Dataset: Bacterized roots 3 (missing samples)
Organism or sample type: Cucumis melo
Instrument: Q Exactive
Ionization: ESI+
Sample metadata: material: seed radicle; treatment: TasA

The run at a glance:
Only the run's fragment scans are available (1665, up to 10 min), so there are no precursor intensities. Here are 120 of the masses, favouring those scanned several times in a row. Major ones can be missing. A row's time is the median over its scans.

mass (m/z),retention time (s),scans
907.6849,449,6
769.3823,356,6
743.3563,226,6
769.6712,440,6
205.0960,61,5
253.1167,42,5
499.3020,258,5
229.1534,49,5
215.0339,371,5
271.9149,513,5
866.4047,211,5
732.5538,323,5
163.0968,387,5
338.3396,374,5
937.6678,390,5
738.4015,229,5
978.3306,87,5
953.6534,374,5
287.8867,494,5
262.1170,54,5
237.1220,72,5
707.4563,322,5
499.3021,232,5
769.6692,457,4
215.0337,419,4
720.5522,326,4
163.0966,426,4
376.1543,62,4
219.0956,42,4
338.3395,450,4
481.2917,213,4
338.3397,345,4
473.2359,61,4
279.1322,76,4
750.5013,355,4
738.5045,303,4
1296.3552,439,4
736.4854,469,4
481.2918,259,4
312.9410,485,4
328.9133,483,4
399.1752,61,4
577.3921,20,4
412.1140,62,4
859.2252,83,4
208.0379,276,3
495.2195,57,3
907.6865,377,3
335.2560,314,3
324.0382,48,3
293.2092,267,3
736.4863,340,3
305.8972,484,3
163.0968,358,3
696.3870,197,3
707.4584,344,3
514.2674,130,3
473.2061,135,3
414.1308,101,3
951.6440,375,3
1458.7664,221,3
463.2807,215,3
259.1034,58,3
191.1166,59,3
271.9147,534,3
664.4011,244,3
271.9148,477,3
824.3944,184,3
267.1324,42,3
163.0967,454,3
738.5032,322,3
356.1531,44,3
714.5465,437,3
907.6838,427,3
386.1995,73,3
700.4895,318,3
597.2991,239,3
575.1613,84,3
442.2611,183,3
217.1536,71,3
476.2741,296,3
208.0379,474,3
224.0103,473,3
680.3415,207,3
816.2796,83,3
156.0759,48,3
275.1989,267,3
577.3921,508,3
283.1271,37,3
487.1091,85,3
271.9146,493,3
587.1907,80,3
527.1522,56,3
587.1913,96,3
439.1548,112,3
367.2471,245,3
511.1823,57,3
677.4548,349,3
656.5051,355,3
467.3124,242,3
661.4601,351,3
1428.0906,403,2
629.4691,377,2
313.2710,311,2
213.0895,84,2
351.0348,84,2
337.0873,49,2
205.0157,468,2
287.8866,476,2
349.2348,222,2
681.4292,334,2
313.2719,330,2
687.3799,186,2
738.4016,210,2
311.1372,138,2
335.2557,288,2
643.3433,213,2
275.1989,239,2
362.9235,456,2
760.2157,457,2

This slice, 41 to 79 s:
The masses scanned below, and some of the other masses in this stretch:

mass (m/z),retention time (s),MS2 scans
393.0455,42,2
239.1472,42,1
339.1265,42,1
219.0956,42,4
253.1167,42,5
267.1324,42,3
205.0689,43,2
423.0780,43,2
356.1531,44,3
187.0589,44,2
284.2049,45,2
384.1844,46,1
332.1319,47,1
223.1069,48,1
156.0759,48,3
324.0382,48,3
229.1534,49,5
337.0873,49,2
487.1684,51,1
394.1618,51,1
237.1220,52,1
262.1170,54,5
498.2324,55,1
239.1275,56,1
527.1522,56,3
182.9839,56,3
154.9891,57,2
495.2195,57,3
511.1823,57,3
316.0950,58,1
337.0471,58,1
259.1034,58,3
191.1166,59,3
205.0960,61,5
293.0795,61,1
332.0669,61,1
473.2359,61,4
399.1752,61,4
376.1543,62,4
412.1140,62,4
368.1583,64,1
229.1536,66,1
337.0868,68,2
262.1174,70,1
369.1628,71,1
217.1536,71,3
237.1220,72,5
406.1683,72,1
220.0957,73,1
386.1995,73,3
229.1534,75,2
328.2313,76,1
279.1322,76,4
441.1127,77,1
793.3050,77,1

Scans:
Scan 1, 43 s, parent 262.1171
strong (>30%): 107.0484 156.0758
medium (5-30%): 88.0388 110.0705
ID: Likely formula C13H15N3O3 ([M+H]+, ion C13H16N3O3+). (p = 0.99). Likely class: Carboxylic acids and derivatives.
Assigned peaks:
  156.0758: C6H10N3O2+
  110.0705: C5H8N3+
  107.0484: C7H7O+
  88.0388: C3H6NO2+

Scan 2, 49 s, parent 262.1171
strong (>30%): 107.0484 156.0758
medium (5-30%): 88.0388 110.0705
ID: Likely formula C13H15N3O3 ([M+H]+, ion C13H16N3O3+). (p = 0.99).
Assigned peaks:
  156.0758: C6H10N3O2+
  110.0705: C5H8N3+
  107.0484: C7H7O+
  88.0388: C3H6NO2+

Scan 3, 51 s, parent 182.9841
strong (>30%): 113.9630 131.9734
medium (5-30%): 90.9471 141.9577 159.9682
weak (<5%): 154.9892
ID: Likely inorganic or metal-containing ion. (p = 0.80)

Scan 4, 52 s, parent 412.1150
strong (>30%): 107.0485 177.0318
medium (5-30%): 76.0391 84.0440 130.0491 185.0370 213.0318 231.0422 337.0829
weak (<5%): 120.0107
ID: The ion is C17H22N3O7S+. (p = 0.99).
Assigned peaks:
  337.0829: C15H17N2O5S+ (loss of C2H5NO2)
  130.0491: C5H8NO3+
  120.0107: C3H6NO2S+
  107.0485: C7H7O+
  84.0440: C4H6NO+
  76.0391: C2H6NO2+

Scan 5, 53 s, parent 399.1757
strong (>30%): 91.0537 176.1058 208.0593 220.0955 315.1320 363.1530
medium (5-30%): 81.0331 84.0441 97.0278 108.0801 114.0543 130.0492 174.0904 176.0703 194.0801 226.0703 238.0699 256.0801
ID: Likely metal adduct ion. (p = 0.61)

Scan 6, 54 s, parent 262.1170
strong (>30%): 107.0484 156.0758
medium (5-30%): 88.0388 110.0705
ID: Likely formula C13H15N3O3 ([M+H]+, ion C13H16N3O3+). (p = 0.99). Likely class: Carboxylic acids and derivatives.
Assigned peaks:
  156.0758: C6H10N3O2+
  110.0705: C5H8N3+
  107.0484: C7H7O+
  88.0388: C3H6NO2+

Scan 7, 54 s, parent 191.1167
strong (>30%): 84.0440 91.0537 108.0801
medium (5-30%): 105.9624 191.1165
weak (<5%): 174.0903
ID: Likely formula C11H14N2O ([M+H]+, ion C11H15N2O+). (p = 0.98).
Assigned peaks:
  191.1165: precursor
  174.0903: C11H12NO+ (loss of NH3)
  108.0801: C7H10N+ (loss of C4H5NO)
  91.0537: C7H7+
  84.0440: C4H6NO+

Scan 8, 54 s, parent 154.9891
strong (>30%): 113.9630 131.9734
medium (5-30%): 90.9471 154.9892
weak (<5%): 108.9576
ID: Likely inorganic or metal-containing ion. (p = 0.80)

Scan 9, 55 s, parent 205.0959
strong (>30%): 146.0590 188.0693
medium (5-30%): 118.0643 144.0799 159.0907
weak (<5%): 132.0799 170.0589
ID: Putatively Tryptophan (C11H12N2O2, [M+H]+): NC(Cc1c[nH]c2ccccc12)C(=O)O Alternative with the same formula: O=C(O)CNCc1c[nH]c2ccccc12.
Assigned peaks:
  188.0693: C11H10NO2+ (loss of NH3)
  170.0589: C11H8NO+ (loss of H2O + NH3)
  159.0907: C10H11N2+ (loss of CH2O2)
  146.0590: C9H8NO+ (loss of C2H5NO)
  144.0799: C10H10N+ (loss of CH3NO2)
  132.0799: C9H10N+ (loss of C2H3NO2)
  118.0643: C8H8N+ (loss of C3H5NO2)

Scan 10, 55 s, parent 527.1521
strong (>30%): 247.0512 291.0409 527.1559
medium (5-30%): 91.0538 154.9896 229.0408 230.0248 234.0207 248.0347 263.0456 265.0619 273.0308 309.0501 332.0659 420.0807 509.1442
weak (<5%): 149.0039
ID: Formula only (level 4): C18H20F2N10O7, [M+H]+.
Assigned peaks:
  527.1559: precursor
  509.1442: C18H19F2N10O6+ (loss of H2O)
  420.0807: C11H12F2N9O7+
  154.9896: C2HF2N2O4+
  149.0039: C5H3F2O3+
  91.0538: C7H7+

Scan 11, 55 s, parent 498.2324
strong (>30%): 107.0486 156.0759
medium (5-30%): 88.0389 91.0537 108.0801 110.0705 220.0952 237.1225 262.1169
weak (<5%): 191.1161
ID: Fragments with one fitting formula: 156.0759 C6H10N3O2+, 110.0705 C5H8N3+, 108.0801 C7H10N+, 107.0486 C7H7O+, 91.0537 C7H7+, 88.0389 C3H6NO2+. Possible markers: 91.0537 (benzyl or tropylium).

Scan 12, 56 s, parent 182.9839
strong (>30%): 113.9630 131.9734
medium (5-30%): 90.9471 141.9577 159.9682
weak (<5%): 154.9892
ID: Likely inorganic or metal-containing ion. (p = 0.80)

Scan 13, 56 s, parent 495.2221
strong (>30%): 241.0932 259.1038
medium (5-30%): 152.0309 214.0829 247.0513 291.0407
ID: Candidate ion formulas, none certain: C29H32N2NaO4+, score 0.15.

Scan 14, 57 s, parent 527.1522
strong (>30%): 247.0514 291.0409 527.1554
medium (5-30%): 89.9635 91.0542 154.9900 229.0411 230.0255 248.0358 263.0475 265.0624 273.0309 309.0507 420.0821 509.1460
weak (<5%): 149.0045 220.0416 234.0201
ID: Fragments with one fitting formula: 91.0542 C7H7+. Candidate ion formulas, none certain: C16H35N2O13S2+, score 0.19.

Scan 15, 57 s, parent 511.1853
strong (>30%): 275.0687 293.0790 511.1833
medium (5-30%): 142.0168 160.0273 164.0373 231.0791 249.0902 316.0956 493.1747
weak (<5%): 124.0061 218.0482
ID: The ion is best explained as C28H32O7P+.
Assigned peaks:
  511.1833: precursor
  493.1747: C28H30O6P+ (loss of H2O)
  293.0790: C18H13O4+
  275.0687: C18H11O3+
  249.0902: C17H13O2+
  231.0791: C17H11O+

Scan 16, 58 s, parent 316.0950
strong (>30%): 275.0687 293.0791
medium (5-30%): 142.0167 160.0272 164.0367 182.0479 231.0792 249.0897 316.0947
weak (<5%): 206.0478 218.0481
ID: Likely calcium adduct ion: CaC16H20O4+. (p = 0.86)

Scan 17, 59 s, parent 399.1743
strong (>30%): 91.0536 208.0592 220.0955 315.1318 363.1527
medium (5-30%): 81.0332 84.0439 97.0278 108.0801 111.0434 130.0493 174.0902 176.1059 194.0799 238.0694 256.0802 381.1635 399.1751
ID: Likely metal adduct ion. (p = 0.61)

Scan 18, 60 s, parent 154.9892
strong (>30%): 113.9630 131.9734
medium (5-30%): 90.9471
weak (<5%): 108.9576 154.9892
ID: Likely inorganic or metal-containing ion. (p = 0.80)

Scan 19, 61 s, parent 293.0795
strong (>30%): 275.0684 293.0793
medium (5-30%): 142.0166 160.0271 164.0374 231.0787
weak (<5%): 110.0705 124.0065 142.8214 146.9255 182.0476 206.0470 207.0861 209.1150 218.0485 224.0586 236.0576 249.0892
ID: Likely calcium adduct ion: CaC12H17N2O4+. (p = 0.71)

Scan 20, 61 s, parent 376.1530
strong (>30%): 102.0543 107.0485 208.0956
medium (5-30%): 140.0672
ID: Fragments with one fitting formula: 107.0485 C7H7O+, 102.0543 C4H8NO2+. Candidate ion formulas, none certain: C18H27NNaO4S+, score 0.15.

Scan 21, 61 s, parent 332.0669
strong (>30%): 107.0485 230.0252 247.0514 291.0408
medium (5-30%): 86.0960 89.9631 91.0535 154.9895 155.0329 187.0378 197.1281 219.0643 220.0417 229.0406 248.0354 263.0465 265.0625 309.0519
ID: Likely iron adduct ion: FeC14H18N3O3+. (p = 0.68)

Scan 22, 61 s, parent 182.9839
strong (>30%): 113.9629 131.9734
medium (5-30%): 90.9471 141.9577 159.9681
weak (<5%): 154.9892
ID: Likely inorganic or metal-containing ion. (p = 0.80)

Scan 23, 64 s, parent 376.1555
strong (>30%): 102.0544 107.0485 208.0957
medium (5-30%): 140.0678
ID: Candidate ion formulas, none certain: C14H27NNaO9+, score 0.72. The first would be C14H27NO9 as [M+Na]+. Under C14H27NNaO9+: assigned ions: 208.0957 C11H14NO3+, 140.0678 C5H11NNaO2+, 107.0485 C7H7O+, 102.0544 C4H8NO2+.

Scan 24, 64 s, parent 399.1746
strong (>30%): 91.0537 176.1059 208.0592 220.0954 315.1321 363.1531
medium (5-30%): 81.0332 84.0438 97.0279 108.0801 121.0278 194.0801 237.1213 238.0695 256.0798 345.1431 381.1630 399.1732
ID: Likely metal adduct ion. (p = 0.61)

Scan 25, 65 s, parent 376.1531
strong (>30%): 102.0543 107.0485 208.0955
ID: Fragments with one fitting formula: 107.0485 C7H7O+, 102.0543 C4H8NO2+. Candidate ion formulas, none certain: C23H22NO4+, score 0.27; C18H27NNaO4S+, score 0.11.

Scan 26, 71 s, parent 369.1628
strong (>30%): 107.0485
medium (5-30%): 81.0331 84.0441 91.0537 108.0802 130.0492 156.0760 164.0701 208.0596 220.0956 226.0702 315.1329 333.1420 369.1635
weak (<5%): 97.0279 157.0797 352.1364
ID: Likely formula C17H24N2O7 ([M+H]+, ion C17H25N2O7+). (p = 0.85).
Assigned peaks:
  369.1635: precursor
  352.1364: C17H22NO7+ (loss of NH3)
  333.1420: C17H21N2O5+ (loss of 2 H2O)
  315.1329: C17H19N2O4+ (loss of 3 H2O)
  226.0702: C10H12NO5+
  220.0956: C12H14NO3+
  208.0596: C10H10NO4+
  164.0701: C9H10NO2+
  130.0492: C5H8NO3+
  108.0802: C7H10N+
  107.0485: C7H7O+
  97.0279: C5H5O2+
  91.0537: C7H7+
  84.0441: C4H6NO+
  81.0331: C5H5O+

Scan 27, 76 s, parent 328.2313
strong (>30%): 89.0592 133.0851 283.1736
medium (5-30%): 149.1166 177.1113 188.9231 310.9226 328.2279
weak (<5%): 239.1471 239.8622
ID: Tentatively CCOCCOCCOCCOCCOCCOCCO (C14H30O7, [M+NH4]+). (p = 0.62).
Assigned peaks:
  328.2279: precursor
  283.1736: C12H27O7+ (loss of C2H7N)
  239.1471: C10H23O6+ (loss of C4H11NO)
  177.1113: C8H17O4+
  149.1166: C7H17O3+
  133.0851: C6H13O3+
  89.0592: C4H9O2+
Ranked candidates for C14H30O7 [M+NH4]+:
  CCOCCOCCOCCOCCOCCOCCO, p=0.62
  none of these, p=0.38

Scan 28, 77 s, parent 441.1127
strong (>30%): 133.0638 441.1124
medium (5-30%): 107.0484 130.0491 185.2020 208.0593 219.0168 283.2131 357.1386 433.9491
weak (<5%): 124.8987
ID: Fragments with one fitting formula: 130.0491 C5H8NO3+, 107.0484 C7H7O+.

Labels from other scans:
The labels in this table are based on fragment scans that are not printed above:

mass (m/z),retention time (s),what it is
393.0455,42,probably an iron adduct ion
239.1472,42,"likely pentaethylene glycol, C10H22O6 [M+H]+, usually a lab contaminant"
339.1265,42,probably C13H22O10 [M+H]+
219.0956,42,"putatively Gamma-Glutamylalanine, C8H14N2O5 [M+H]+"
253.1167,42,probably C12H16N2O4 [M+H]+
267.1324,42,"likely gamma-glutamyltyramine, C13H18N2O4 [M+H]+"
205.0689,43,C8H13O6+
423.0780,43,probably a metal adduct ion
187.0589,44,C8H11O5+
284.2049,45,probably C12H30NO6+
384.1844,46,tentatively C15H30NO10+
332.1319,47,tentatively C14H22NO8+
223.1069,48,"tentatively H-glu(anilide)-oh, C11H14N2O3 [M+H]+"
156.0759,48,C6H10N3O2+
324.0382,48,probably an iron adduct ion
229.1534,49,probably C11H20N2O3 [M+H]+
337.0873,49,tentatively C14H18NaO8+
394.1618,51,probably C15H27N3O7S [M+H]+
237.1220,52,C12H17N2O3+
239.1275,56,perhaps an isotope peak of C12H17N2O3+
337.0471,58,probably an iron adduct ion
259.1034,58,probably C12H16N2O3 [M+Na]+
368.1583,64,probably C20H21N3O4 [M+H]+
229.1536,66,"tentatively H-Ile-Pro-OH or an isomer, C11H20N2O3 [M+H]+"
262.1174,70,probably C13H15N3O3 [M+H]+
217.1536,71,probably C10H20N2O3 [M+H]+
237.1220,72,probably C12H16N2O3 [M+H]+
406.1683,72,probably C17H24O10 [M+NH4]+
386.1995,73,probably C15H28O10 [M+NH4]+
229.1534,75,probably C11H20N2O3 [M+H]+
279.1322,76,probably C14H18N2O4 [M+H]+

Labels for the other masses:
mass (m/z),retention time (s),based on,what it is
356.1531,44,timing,probably [M+NH4]+ of the molecule that gives 339.1265 (C13H22O10)
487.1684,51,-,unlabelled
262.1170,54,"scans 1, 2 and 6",probably C13H15N3O3 [M+H]+
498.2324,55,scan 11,unlabelled
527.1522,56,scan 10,probably C18H20F2N10O7 [M+H]+
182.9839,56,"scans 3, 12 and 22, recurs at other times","probably an inorganic or metal-containing ion (perhaps background, or a peak's tail)"
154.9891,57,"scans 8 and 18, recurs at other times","probably an inorganic or metal-containing ion (perhaps background, or a peak's tail)"
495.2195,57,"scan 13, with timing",probably [2M+Na]+ of the molecule that gives 259.1034 (C12H16N2O3)
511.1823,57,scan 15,C28H32O7P+
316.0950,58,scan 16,probably a calcium adduct ion
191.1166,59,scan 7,probably C11H14N2O [M+H]+
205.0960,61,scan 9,"putatively Tryptophan or an isomer, C11H12N2O2 [M+H]+"
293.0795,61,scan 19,probably a calcium adduct ion
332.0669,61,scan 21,probably an iron adduct ion
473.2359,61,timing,probably [2M+H]+ of the molecule that gives 259.1034 (C12H16N2O3)
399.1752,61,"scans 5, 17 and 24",probably a metal adduct ion
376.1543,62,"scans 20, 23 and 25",unlabelled
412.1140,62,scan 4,C17H22N3O7S+
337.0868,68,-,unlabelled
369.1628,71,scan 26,probably C17H24N2O7 [M+H]+
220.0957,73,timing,probably [M+H-NH3]+ of the molecule that gives 237.1220 (C12H16N2O3)
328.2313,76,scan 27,"tentatively CCOCCOCCOCCOCCOCCOCCO, C14H30O7 [M+NH4]+, usually a lab contaminant"
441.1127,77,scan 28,unlabelled
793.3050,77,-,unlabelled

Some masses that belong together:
- At 42 s, 2 masses probably come from one molecule, C13H22O10: 339.1265 [M+H]+ and 356.1531 [M+NH4]+.
- At 58 s, 3 masses probably come from one molecule, C12H16N2O3: 259.1034 [M+Na]+, 473.2359 [2M+H]+ and 495.2195 [2M+Na]+.
- At 72 s, 2 masses probably come from one molecule, C12H16N2O3: 237.1220 [M+H]+ and 220.0957 [M+H-NH3]+.